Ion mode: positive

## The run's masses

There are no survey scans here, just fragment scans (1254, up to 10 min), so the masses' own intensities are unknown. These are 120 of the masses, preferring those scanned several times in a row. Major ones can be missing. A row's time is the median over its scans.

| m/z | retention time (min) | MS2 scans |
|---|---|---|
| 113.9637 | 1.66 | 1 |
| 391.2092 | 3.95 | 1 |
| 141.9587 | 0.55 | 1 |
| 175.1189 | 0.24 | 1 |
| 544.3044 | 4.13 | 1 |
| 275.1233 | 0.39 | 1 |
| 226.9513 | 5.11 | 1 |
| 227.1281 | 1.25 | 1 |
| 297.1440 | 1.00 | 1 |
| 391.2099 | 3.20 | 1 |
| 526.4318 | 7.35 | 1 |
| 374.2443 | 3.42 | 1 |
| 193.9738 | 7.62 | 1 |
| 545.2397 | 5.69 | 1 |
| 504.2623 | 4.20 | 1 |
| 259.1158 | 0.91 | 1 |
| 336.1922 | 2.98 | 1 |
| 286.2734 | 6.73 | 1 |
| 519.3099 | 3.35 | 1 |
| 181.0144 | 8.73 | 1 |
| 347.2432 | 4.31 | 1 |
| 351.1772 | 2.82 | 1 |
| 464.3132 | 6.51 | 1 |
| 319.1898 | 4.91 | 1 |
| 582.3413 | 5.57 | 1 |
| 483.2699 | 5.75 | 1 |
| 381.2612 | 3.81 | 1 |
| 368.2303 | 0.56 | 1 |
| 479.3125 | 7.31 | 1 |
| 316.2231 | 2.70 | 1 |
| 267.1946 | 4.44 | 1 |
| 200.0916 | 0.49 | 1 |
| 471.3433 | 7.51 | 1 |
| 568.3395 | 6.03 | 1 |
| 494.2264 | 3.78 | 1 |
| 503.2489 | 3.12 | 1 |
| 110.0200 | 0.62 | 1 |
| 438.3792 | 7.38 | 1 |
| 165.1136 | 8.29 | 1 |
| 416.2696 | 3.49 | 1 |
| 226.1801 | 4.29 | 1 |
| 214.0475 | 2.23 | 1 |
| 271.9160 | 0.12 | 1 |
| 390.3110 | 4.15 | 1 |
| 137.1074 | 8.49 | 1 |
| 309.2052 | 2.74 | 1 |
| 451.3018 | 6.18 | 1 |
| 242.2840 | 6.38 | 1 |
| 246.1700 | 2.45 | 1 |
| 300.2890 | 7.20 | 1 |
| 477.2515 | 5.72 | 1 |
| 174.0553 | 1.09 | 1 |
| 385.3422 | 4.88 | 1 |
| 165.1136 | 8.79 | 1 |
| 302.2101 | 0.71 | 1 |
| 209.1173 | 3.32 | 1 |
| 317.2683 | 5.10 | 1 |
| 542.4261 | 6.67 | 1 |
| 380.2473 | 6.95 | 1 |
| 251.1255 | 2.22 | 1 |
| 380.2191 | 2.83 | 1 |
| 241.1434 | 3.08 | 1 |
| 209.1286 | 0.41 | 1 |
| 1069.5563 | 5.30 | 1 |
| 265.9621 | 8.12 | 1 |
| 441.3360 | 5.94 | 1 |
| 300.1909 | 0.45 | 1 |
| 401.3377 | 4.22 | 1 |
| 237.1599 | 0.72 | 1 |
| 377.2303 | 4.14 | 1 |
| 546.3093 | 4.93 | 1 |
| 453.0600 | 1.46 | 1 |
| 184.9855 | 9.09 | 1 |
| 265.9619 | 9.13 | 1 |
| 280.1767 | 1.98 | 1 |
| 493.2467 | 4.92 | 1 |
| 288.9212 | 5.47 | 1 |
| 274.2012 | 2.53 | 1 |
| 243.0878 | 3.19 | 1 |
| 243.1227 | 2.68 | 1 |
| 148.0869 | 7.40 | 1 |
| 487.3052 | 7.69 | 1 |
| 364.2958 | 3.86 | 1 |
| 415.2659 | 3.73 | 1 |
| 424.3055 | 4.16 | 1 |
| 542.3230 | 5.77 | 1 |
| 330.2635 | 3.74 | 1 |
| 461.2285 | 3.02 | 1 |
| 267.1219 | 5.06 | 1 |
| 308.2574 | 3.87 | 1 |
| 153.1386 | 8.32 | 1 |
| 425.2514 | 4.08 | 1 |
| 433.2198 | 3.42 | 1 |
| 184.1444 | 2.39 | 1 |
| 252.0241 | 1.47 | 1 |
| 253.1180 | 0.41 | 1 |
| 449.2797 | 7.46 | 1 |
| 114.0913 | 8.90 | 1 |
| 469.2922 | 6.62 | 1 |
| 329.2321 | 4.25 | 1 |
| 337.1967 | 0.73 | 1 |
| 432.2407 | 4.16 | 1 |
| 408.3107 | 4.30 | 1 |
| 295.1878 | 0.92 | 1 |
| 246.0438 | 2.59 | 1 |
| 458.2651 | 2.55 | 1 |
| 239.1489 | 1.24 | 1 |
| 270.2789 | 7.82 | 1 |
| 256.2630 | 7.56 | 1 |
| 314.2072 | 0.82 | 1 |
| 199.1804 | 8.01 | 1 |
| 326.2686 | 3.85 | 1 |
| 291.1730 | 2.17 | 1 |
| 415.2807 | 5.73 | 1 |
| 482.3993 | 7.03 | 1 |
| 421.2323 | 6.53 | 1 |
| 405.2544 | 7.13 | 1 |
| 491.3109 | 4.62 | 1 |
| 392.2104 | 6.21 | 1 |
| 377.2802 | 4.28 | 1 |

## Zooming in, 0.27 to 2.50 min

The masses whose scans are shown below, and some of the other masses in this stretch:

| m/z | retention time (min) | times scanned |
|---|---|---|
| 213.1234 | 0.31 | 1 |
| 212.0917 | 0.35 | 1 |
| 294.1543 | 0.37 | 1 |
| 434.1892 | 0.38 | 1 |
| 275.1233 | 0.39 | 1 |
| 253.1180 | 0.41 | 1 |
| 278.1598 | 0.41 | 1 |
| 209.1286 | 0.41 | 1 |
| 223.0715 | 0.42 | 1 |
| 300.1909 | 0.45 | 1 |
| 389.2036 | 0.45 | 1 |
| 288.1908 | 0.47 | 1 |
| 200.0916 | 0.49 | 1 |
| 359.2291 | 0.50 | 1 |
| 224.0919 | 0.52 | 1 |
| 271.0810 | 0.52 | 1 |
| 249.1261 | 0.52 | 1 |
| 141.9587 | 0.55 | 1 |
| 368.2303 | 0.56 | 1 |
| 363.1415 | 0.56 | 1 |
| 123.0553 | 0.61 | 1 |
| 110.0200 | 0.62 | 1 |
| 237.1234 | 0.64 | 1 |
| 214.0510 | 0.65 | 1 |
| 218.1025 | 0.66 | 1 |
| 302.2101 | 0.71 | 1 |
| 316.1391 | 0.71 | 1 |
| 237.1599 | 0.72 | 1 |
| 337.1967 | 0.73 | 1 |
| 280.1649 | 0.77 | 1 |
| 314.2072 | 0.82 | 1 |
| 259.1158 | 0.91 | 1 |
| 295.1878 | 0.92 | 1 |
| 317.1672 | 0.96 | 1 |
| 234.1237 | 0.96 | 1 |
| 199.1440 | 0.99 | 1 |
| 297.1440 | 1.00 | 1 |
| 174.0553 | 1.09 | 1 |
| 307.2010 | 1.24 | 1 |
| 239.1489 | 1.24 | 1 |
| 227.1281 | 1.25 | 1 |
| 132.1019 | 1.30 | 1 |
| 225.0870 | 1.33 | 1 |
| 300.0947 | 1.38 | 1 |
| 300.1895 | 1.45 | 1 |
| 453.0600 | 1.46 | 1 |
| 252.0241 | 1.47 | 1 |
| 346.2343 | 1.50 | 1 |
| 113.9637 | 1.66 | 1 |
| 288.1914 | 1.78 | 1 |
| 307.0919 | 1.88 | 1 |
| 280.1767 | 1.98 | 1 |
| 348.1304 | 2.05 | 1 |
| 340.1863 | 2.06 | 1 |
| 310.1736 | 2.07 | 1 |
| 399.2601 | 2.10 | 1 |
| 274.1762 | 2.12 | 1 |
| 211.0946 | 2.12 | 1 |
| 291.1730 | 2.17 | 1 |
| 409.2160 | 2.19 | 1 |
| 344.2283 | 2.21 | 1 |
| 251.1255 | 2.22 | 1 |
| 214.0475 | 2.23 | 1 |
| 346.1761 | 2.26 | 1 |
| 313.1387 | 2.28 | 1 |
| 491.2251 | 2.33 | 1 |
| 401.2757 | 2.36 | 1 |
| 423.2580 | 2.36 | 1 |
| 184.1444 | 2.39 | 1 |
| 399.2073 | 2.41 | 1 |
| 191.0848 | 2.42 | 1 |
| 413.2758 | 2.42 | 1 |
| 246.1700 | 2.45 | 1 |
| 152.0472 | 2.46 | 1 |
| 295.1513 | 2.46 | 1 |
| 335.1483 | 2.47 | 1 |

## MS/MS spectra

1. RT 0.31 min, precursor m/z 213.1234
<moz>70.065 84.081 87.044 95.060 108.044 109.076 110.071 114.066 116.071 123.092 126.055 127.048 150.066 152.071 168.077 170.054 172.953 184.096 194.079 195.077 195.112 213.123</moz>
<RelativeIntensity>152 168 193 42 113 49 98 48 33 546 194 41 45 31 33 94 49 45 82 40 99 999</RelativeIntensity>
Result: Composition C10H17N2O3+; not identified further. Confidence 0.98.
Assigned peaks: 70.065 C4H8N+ | 84.081 C5H10N+ | 87.044 C4H7O2+ | 95.060 C5H7N2+ | 108.044 C6H6NO+ | 109.076 C6H9N2+ | 116.071 C5H10NO2+ (C5H7NO lost) | 123.092 C7H11N2+ (C3H6O3 lost) | 126.055 C6H8NO2+ (C4H9NO lost) | 152.071 C8H10NO2+ (C2H7NO lost) | 184.096 C9H14NO3+ (CH3N lost) | 195.112 C10H15N2O2+ (H2O lost) | 213.123 precursor

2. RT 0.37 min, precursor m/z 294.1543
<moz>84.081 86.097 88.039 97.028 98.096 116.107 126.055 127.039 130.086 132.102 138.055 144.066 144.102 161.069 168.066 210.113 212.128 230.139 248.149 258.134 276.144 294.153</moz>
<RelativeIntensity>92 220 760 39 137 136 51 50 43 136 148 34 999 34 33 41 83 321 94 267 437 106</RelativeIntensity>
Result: C12H24NO7+; most likely C12H23NO7 as [M+H]+. No structure assigned. Confidence 0.99. Likely class: Carboxylic acids and derivatives.
Assigned peaks: 84.081 C5H10N+ | 86.097 C5H12N+ | 88.039 C3H6NO2+ | 98.096 C6H12N+ | 116.107 C6H14NO+ | 126.055 C6H8NO2+ | 127.039 C6H7O3+ | 130.086 C6H12NO2+ | 132.102 C6H14NO2+ | 138.055 C7H8NO2+ | 144.102 C7H14NO2+ | 210.113 C11H16NO3+ | 212.128 C11H18NO3+ | 230.139 C11H20NO4+ (CH2O2 + H2O lost) | 248.149 C11H22NO5+ (CH2O2 lost) | 258.134 C12H20NO5+ (2 H2O lost) | 276.144 C12H22NO6+ (H2O lost) | 294.153 precursor

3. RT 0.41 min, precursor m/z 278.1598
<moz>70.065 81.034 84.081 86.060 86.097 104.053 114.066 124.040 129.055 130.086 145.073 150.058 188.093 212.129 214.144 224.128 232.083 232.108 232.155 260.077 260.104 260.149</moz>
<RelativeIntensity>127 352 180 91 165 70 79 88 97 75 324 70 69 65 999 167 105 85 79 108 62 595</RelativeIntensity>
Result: C12H24NO6+; most likely C12H23NO6 as [M+H]+. No structure assigned. Confidence 0.97. Likely class: Carboxylic acids and derivatives.
Assigned peaks: 70.065 C4H8N+ | 81.034 C5H5O+ | 84.081 C5H10N+ | 86.060 C4H8NO+ | 86.097 C5H12N+ | 124.040 C6H6NO2+ | 129.055 C6H9O3+ | 130.086 C6H12NO2+ | 212.129 C11H18NO3+ | 214.144 C11H20NO3+ (CH2O2 + H2O lost) | 224.128 C12H18NO3+ (3 H2O lost) | 232.155 C11H22NO4+ (CH2O2 lost) | 260.149 C12H22NO5+ (H2O lost)

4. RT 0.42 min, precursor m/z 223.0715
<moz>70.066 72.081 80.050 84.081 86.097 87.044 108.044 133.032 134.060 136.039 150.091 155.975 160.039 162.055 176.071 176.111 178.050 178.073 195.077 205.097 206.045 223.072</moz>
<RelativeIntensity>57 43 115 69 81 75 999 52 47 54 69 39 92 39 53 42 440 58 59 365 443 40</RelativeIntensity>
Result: Composition C10H11N2O4+; not identified further. Confidence 0.95.
Assigned peaks: 70.066 C4H8N+ | 80.050 C5H6N+ | 87.044 C4H7O2+ | 108.044 C6H6NO+ | 134.060 C8H8NO+ (C2H3NO3 lost) | 136.039 C7H6NO2+ (C3H5NO2 lost) | 160.039 C9H6NO2+ (CH5NO2 lost) | 178.050 C9H8NO3+ (CH3NO lost) | 195.077 C9H11N2O3+ (CO lost) | 206.045 C10H8NO4+ (NH3 lost) | 223.072 precursor

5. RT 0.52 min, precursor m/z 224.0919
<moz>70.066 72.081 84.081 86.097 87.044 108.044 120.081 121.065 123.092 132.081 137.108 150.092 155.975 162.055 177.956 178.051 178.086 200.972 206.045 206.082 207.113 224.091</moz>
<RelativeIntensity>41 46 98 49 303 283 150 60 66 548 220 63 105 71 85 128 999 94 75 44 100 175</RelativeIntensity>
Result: C11H14NO4+; most likely C11H13NO4 as [M+H]+. No structure assigned. Confidence 0.97. Likely class: Carboxylic acids and derivatives.
Assigned peaks: 70.066 C4H8N+ | 72.081 C4H10N+ | 84.081 C5H10N+ | 87.044 C4H7O2+ | 108.044 C6H6NO+ | 120.081 C8H10N+ | 121.065 C8H9O+ | 132.081 C9H10N+ (C2H4O4 lost) | 150.092 C9H12NO+ (C2H2O3 lost) | 162.055 C9H8NO2+ (C2H6O2 lost) | 178.051 C9H8NO3+ (C2H6O lost) | 178.086 C10H12NO2+ (CH2O2 lost) | 206.082 C11H12NO3+ (H2O lost) | 224.091 precursor

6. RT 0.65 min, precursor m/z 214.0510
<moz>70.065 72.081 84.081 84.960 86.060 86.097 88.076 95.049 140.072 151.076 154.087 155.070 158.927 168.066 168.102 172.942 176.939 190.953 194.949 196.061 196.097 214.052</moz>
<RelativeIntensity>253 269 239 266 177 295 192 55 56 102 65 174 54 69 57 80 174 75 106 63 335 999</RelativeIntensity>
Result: Composition C7H13NNaO3S+; not identified further. Confidence 0.95. Likely class: Carboxylic acids and derivatives. Another ion of the same compound would help confirm this.
Assigned peaks: 70.065 C4H8N+ | 72.081 C4H10N+ | 84.081 C5H10N+ | 86.060 C4H8NO+ | 86.097 C5H12N+ | 88.076 C4H10NO+ | 95.049 C6H7O+ | 140.072 C7H10NO2+ | 214.052 precursor

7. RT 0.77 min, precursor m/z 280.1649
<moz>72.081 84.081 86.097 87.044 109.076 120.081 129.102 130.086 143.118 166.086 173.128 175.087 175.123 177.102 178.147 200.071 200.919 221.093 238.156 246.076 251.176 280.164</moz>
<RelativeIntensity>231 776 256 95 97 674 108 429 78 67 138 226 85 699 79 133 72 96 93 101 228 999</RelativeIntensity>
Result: Tentative composition C14H22N3O3+. Confidence 0.59.
Assigned peaks: 72.081 C4H10N+ | 84.081 C5H10N+ | 86.097 C5H12N+ | 87.044 C4H7O2+ | 109.076 C6H9N2+ | 120.081 C8H10N+ | 129.102 C6H13N2O+ | 130.086 C6H12NO2+ | 143.118 C7H15N2O+ | 166.086 C9H12NO2+ | 173.128 C8H17N2O2+ | 175.087 C10H11N2O+ | 175.123 C11H15N2+ | 177.102 C10H13N2O+ | 178.147 C11H18N2+• | 221.093 C11H13N2O3+ (C3H9N lost) | 238.156 C12H20N3O2+ (C2H2O lost) | 280.164 precursor

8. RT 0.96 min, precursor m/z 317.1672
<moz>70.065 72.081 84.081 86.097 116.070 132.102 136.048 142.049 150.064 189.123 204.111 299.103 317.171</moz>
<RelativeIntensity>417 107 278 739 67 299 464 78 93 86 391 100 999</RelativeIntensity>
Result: By mass alone: 116.070 C5H10NO2+, 86.097 C5H12N+, 84.081 C5H10N+, 72.081 C4H10N+, 70.065 C4H8N+. Often a marker: 86.097 (leucine or isoleucine immonium), 84.081 (lysine or pipecolate immonium), 70.065 (proline immonium); isomers are possible. Formula: undetermined. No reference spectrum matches.

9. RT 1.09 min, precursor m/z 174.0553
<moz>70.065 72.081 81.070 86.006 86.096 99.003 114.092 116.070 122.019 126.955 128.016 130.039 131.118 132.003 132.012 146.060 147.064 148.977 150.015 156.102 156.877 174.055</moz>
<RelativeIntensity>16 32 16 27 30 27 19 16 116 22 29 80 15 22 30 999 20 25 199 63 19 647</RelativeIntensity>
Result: C10H8NO2+; most likely C10H7NO2 as [M+H]+. No structure assigned. Confidence 0.96.
Assigned peaks: 146.060 C9H8NO+ (CO lost) | 174.055 precursor
Ranked candidates for C10H7NO2 [M+H]+: 2-quinolinecarboxylic acid, O=C(O)c1ccc2ccccc2n1 (36%) | other (64%)

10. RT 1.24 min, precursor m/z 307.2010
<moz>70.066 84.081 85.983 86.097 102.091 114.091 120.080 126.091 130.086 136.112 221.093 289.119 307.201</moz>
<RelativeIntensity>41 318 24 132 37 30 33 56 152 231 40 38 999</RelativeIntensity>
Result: C17H27N2O3+; most likely C17H26N2O3 as [M+H]+. No structure assigned. Confidence 0.77.
Assigned peaks: 70.066 C4H8N+ | 84.081 C5H10N+ | 86.097 C5H12N+ | 102.091 C5H12NO+ | 114.091 C6H12NO+ | 120.080 C8H10N+ | 126.091 C7H12NO+ | 130.086 C6H12NO2+ | 136.112 C9H14N+ | 221.093 C11H13N2O3+ (C6H14 lost) | 307.201 precursor
Ranked candidates for C17H26N2O3 [M+H]+: CC(=O)NC(CCCCNCCCc1ccccc1)C(=O)O (in silico) (15%) | other (85%)

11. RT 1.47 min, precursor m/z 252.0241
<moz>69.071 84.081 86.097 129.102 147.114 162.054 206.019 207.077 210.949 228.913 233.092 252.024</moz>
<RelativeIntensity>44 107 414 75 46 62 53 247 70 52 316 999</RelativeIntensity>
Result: Neutral losses: CH2O2 to 206.019. Formula: undetermined. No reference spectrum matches.

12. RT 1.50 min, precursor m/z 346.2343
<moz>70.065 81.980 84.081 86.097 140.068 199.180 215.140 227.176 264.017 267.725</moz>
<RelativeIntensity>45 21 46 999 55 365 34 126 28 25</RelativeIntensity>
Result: C16H32N3O5+; most likely C16H31N3O5 as [M+H]+. No structure assigned. Confidence 0.98. Likely class: Polypeptides.
Assigned peaks: 70.065 C4H8N+ | 84.081 C5H10N+ | 86.097 C5H12N+ | 199.180 C11H23N2O+ | 227.176 C12H23N2O2+

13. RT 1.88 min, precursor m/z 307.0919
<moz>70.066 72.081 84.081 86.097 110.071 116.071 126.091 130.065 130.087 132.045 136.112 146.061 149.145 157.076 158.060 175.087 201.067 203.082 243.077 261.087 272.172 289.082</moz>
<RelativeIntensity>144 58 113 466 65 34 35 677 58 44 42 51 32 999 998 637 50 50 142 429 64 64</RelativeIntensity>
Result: C14H15N2O6+; most likely C14H14N2O6 as [M+H]+. No structure assigned. Confidence 0.76.
Assigned peaks: 70.066 C4H8N+ | 72.081 C4H10N+ | 84.081 C5H10N+ | 130.065 C9H8N+ | 132.045 C8H6NO+ | 146.061 C9H8NO+ | 157.076 C10H9N2+ | 158.060 C10H8NO+ | 175.087 C10H11N2O+ | 201.067 C11H9N2O2+ | 203.082 C11H11N2O2+ | 243.077 C13H11N2O3+ (CH2O2 + H2O lost) | 261.087 C13H13N2O4+ (CH2O2 lost) | 289.082 C14H13N2O5+ (H2O lost)

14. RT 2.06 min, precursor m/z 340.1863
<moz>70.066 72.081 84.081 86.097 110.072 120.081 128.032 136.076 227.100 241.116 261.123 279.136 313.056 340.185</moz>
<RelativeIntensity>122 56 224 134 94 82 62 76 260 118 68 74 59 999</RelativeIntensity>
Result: C14H27N3NaO5+; most likely C14H27N3O5 as [M+Na]+. No structure assigned. Confidence 0.91.
Assigned peaks: 70.066 C4H8N+ | 72.081 C4H10N+ | 84.081 C5H10N+ | 86.097 C5H12N+ | 110.072 C5H8N3+ | 120.081 C8H10N+ | 128.032 C3H7NNaO3+ | 136.076 C8H10NO+ | 227.100 C8H16N2NaO4+ | 241.116 C9H18N2NaO4+ (C5H9NO lost) | 340.185 precursor

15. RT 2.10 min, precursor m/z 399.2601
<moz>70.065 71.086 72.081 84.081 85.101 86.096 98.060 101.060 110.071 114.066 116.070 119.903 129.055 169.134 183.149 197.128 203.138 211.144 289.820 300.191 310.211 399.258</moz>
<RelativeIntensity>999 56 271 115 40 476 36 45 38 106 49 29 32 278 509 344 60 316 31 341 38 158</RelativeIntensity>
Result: C19H35N4O5+; most likely C19H34N4O5 as [M+H]+. No structure assigned. Confidence 0.99. Likely class: Polypeptides.
Assigned peaks: 70.065 C4H8N+ | 71.086 C5H11+ | 72.081 C4H10N+ | 84.081 C5H10N+ | 86.096 C5H12N+ | 101.060 C5H9O2+ | 114.066 C4H8N3O+ | 116.070 C5H10NO2+ | 169.134 C9H17N2O+ | 183.149 C10H19N2O+ | 197.128 C10H17N2O2+ | 203.138 C9H19N2O3+ | 211.144 C11H19N2O2+ | 300.191 C14H26N3O4+ (C5H9NO lost) | 399.258 precursor

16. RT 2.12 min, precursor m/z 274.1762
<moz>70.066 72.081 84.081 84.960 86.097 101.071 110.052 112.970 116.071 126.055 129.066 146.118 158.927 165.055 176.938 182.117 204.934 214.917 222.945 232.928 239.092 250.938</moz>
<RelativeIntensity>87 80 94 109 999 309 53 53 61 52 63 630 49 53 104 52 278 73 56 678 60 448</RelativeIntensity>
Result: C12H24N3O4+; most likely C12H23N3O4 as [M+H]+. No structure assigned. Confidence 0.85. Likely class: Carboxylic acids and derivatives. This scan alone may not settle the call.
Assigned peaks: 70.066 C4H8N+ | 72.081 C4H10N+ | 84.081 C5H10N+ | 86.097 C5H12N+ | 101.071 C4H9N2O+ | 116.071 C5H10NO2+ | 126.055 C6H8NO2+ | 129.066 C5H9N2O2+ | 146.118 C7H16NO2+ | 182.117 C10H16NO2+ (C2H8N2O2 lost)

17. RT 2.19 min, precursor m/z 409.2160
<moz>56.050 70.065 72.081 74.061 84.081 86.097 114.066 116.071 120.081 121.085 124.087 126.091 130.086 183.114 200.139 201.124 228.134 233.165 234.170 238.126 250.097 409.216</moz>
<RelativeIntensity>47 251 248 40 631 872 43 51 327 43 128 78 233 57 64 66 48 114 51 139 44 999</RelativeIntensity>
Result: Tentative composition C20H30N3O6+. What was isolated is the M+1 isotope of that ion. Confidence 0.68.

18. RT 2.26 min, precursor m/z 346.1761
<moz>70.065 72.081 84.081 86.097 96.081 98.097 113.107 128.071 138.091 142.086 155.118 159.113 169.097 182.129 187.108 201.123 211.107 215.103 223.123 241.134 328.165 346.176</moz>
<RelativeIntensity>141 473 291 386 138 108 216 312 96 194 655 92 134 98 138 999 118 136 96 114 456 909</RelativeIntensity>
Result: Tentative composition C18H24N3O4+. Confidence 0.70.
Assigned peaks: 70.065 C4H8N+ | 72.081 C4H10N+ | 84.081 C5H10N+ | 86.097 C5H12N+ | 96.081 C6H10N+ | 98.097 C6H12N+ | 113.107 C6H13N2+ | 128.071 C6H10NO2+ | 138.091 C8H12NO+ | 142.086 C7H12NO2+ | 155.118 C8H15N2O+ | 159.113 C7H15N2O2+ | 169.097 C8H13N2O2+ | 182.129 C9H16N3O+ | 187.108 C8H15N2O3+ | 201.123 C9H17N2O3+ | 211.107 C10H15N2O3+ | 215.103 C9H15N2O4+ | 223.123 C15H15N2+ | 241.134 C15H17N2O+ | 328.165 C18H22N3O3+ (H2O lost) | 346.176 precursor
Ranked candidates for C18H23N3O4 [M+H]+: CC(=O)NC(CCCCNCC(=O)c1c[nH]c2ccccc12)C(=O)O (in silico) (16%) | other (84%)

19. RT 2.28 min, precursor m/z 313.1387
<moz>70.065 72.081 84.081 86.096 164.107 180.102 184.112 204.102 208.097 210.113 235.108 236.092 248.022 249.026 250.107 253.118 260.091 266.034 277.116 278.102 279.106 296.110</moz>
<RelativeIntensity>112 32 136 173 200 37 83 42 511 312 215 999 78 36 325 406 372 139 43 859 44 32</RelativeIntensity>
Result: Composition C14H21N2O6+; not identified further. Confidence 0.99. Likely class: Carboxylic acids and derivatives.
Assigned peaks: 70.065 C4H8N+ | 84.081 C5H10N+ | 86.096 C5H12N+ | 164.107 C10H14NO+ | 184.112 C13H14N+ | 204.102 C12H14NO2+ | 208.097 C11H14NO3+ | 210.113 C11H16NO3+ | 235.108 C12H15N2O3+ (C2H6O3 lost) | 236.092 C12H14NO4+ (C2H7NO2 lost) | 250.107 C13H16NO4+ (CH5NO2 lost) | 253.118 C12H17N2O4+ (C2H4O2 lost) | 260.091 C14H14NO4+ (2 H2O + NH3 lost) | 278.102 C14H16NO5+ (H2O + NH3 lost)

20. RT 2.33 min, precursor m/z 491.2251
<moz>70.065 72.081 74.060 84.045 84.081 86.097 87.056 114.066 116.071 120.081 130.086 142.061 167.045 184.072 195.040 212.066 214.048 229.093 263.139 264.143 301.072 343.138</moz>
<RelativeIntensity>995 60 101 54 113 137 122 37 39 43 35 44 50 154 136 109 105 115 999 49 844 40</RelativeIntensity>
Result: C22H31N6O7+; most likely C22H30N6O7 as [M+H]+. No structure assigned. Confidence 0.91. Likely class: Polypeptides.
Assigned peaks: 70.065 C4H8N+ | 72.081 C4H10N+ | 74.060 C3H8NO+ | 84.045 C4H6NO+ | 84.081 C5H10N+ | 86.097 C5H12N+ | 87.056 C3H7N2O+ | 120.081 C8H10N+ | 142.061 C5H8N3O2+ | 167.045 C7H7N2O3+ | 195.040 C8H7N2O4+ | 212.066 C8H10N3O4+ | 229.093 C8H13N4O4+ | 263.139 C14H19N2O3+ | 301.072 C16H13O6+
Ranked candidates for C22H30N6O7 [M+H]+: NC(=O)CC(N)C(=O)NC(CC(N)=O)C(=O)N1CCCC1C(=O)NC(Cc1ccccc1)C(=O)O (in silico) (21%) | other (79%)

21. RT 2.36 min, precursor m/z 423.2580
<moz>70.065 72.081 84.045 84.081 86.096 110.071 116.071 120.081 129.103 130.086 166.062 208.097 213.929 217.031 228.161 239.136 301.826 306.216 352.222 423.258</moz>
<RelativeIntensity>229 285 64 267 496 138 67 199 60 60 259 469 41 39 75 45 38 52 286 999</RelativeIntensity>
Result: C19H36N4NaO5+; most likely C19H36N4O5 as [M+Na]+. No structure assigned. Another ion of the same compound would help confirm this. Confidence 0.93.
Assigned peaks: 70.065 C4H8N+ | 72.081 C4H10N+ | 84.045 C4H6NO+ | 84.081 C5H10N+ | 86.096 C5H12N+ | 110.071 C5H8N3+ | 116.071 C5H10NO2+ | 120.081 C8H10N+ | 129.103 C6H13N2O+ | 130.086 C6H12NO2+ | 208.097 C11H14NO3+ | 228.161 C13H21N2Na+• | 306.216 C15H29N3NaO2+ | 423.258 precursor

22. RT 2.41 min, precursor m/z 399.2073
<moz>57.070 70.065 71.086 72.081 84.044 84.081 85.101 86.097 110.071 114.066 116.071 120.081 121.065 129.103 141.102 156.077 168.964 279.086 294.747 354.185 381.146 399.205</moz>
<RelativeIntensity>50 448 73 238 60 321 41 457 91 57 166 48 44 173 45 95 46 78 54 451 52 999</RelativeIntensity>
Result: Neutral losses: CH3NO to 354.185. By mass alone: 141.102 C7H13N2O+, 129.103 C6H13N2O+, 121.065 C8H9O+, 120.081 C8H10N+, 116.071 C5H10NO2+, 110.071 C5H8N3+, 86.097 C5H12N+, 85.101 C6H13+, 84.081 C5H10N+, 84.044 C4H6NO+, 72.081 C4H10N+, 71.086 C5H11+, 70.065 C4H8N+, 57.070 C4H9+. Often a marker: 110.071 (histidine immonium), 86.097 (leucine or isoleucine immonium), 84.081 (lysine or pipecolate immonium); isomers are possible. Formula: undetermined. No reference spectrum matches.

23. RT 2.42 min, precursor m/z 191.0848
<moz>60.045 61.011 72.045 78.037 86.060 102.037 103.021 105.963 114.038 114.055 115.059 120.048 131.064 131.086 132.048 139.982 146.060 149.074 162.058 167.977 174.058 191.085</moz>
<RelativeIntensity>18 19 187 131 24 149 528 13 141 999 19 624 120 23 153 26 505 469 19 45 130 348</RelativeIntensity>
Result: Tentative composition C7H15N2O2S+. Confidence 0.82. Likely class: Carboxylic acids and derivatives.
Assigned peaks: 72.045 C3H6NO+ | 78.037 C2H8NS+ | 102.037 C4H8NS+ (C3H7NO2 lost) | 103.021 C4H7OS+ (C3H8N2O lost) | 114.038 C5H8NS+ (C2H7NO2 lost) | 114.055 C5H8NO2+ (C2H7NS lost) | 120.048 C4H10NOS+ (C3H5NO lost) | 131.064 C5H11N2S+ (C2H4O2 lost) | 132.048 C5H10NOS+ (C2H5NO lost) | 149.074 C5H13N2OS+ (C2H2O lost) | 174.058 C7H12NO2S+ (NH3 lost) | 191.085 precursor

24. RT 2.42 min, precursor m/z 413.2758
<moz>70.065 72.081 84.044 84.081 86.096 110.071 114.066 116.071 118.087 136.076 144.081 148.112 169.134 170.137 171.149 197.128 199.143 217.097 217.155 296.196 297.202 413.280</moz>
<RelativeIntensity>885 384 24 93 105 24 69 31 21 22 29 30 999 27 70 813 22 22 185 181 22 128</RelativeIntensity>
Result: C20H37N4O5+; most likely C20H36N4O5 as [M+H]+. No structure assigned. Confidence 0.96. Likely class: Polypeptides.
Assigned peaks: 70.065 C4H8N+ | 72.081 C4H10N+ | 84.081 C5H10N+ | 86.096 C5H12N+ | 114.066 C4H8N3O+ | 169.134 C9H17N2O+ | 171.149 C9H19N2O+ | 197.128 C10H17N2O2+ | 217.155 C10H21N2O3+ | 296.196 C15H26N3O3+ | 413.280 precursor
Ranked candidates for C20H36N4O5 [M+H]+: CC(C)C(NC(=O)C(NC(=O)C(NC(=O)C1CCCN1)C(C)C)C(C)C)C(=O)O (in silico) (20%) | other (80%)

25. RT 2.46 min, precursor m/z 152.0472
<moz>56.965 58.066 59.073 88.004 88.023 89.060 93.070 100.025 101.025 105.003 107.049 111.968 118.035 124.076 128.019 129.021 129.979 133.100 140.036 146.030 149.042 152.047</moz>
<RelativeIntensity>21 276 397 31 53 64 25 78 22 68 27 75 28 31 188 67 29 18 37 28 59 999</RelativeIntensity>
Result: Tentative composition C6H11KNO+. Another ion of the same compound would help confirm this. Confidence 0.86.
Assigned peaks: 58.066 C3H8N+ (C3H3KO lost) | 152.047 precursor

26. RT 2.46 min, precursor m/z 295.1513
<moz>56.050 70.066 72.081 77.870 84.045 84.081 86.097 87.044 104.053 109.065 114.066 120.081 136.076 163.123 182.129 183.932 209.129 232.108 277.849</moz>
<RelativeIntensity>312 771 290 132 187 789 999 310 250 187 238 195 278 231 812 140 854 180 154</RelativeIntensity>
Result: By mass alone: 163.123 C10H15N2+, 136.076 C8H10NO+, 120.081 C8H10N+, 109.065 C7H9O+, 87.044 C4H7O2+, 86.097 C5H12N+, 84.081 C5H10N+, 84.045 C4H6NO+, 72.081 C4H10N+, 70.066 C4H8N+, 56.050 C3H6N+. Often a marker: 136.076 (tyrosine immonium), 120.081 (phenylalanine immonium), 86.097 (leucine or isoleucine immonium); isomers are possible. Tentative formulas, best first: C12H19N6O3+, score 0.23. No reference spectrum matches.

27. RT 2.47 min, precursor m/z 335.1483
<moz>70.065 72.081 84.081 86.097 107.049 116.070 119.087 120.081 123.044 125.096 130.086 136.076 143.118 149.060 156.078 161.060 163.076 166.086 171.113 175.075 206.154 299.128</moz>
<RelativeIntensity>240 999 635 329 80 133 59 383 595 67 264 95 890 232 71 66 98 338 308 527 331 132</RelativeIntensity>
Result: Neutral losses: 2 H2O to 299.128. By mass alone: 143.118 C7H15N2O+, 130.086 C6H12NO2+, 125.096 C8H13O+, 120.081 C8H10N+, 116.070 C5H10NO2+, 86.097 C5H12N+, 84.081 C5H10N+, 72.081 C4H10N+, 70.065 C4H8N+. Often a marker: 120.081 (phenylalanine immonium), 86.097 (leucine or isoleucine immonium), 84.081 (lysine or pipecolate immonium); isomers are possible. Formula: undetermined. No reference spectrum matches.

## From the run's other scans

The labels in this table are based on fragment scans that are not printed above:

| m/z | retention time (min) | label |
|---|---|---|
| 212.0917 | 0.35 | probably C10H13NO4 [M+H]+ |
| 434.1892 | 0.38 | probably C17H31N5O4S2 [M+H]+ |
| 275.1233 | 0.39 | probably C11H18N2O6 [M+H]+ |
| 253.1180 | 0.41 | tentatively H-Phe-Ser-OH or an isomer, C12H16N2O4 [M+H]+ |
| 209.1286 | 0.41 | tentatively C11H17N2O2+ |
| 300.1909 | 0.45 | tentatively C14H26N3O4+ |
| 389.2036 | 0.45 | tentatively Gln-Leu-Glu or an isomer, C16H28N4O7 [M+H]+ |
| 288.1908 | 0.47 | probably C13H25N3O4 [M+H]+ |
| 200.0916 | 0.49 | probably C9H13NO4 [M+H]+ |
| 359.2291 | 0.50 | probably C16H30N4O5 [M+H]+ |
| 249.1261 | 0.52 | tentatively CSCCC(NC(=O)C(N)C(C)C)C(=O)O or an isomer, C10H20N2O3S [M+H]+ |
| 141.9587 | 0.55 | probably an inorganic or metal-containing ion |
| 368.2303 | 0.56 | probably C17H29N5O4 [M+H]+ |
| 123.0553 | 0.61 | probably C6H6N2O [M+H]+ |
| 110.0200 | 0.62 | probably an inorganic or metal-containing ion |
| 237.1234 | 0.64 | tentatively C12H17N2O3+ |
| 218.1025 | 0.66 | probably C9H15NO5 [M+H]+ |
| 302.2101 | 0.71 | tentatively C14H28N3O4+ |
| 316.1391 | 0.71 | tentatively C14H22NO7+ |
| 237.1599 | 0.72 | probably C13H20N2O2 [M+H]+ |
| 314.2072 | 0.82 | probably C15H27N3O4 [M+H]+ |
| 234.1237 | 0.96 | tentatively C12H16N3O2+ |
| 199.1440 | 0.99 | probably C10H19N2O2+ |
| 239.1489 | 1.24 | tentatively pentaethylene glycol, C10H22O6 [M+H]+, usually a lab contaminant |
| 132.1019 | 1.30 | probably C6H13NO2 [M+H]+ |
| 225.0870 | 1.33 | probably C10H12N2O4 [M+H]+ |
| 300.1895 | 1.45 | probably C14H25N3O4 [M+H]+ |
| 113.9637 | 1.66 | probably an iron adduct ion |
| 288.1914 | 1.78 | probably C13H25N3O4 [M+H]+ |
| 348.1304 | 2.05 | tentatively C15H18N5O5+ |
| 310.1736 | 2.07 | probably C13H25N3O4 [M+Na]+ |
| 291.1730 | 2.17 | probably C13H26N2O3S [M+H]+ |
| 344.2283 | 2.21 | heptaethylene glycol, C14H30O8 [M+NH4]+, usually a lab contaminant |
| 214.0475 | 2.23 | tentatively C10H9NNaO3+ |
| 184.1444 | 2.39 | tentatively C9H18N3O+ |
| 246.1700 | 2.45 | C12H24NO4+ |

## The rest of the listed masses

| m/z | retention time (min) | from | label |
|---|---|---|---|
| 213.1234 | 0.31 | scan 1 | C10H17N2O3+ |
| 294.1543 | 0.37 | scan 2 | probably C12H23NO7 [M+H]+ |
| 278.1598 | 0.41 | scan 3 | probably C12H23NO6 [M+H]+ |
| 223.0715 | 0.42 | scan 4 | C10H11N2O4+ |
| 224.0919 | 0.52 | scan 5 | probably C11H13NO4 [M+H]+ |
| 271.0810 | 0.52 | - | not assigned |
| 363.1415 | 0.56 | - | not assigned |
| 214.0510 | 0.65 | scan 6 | probably C7H13NNaO3S+ |
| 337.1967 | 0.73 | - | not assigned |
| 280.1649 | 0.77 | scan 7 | tentatively C14H22N3O3+ |
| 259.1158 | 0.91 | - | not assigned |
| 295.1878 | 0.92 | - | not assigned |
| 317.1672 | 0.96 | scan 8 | not assigned |
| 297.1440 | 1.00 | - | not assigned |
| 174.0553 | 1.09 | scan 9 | probably C10H7NO2 [M+H]+ |
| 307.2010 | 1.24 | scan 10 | probably C17H26N2O3 [M+H]+ |
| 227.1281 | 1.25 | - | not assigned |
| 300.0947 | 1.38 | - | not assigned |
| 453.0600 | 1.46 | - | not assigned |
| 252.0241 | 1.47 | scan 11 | not assigned |
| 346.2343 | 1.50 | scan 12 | probably C16H31N3O5 [M+H]+ |
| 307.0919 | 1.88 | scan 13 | probably C14H14N2O6 [M+H]+ |
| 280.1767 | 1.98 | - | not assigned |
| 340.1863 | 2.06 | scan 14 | probably C14H27N3O5 [M+Na]+ |
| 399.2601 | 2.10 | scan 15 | probably C19H34N4O5 [M+H]+ |
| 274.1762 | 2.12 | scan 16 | probably C12H23N3O4 [M+H]+ |
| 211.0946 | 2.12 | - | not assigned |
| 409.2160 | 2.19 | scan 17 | perhaps an isotope peak of C20H30N3O6+ |
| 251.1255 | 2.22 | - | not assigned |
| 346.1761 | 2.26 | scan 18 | tentatively C18H24N3O4+ |
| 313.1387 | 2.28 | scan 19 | C14H21N2O6+ |
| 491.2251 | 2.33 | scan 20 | probably C22H30N6O7 [M+H]+ |
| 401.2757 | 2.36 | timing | probably [M+H]+ of the molecule that gives 423.2580 (C19H36N4O5) |
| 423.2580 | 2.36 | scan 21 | probably C19H36N4O5 [M+Na]+ |
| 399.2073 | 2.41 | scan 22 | not assigned |
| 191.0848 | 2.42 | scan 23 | tentatively C7H15N2O2S+ |
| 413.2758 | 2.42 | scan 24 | probably C20H36N4O5 [M+H]+ |
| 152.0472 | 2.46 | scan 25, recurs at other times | tentatively C6H11KNO+ (perhaps background, or a peak's tail) |
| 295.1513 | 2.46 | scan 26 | not assigned |
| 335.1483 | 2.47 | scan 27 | not assigned |

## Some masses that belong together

- At 2.36 min, 2 masses probably come from one molecule, C19H36N4O5: 423.2580 [M+Na]+ and 401.2757 [M+H]+.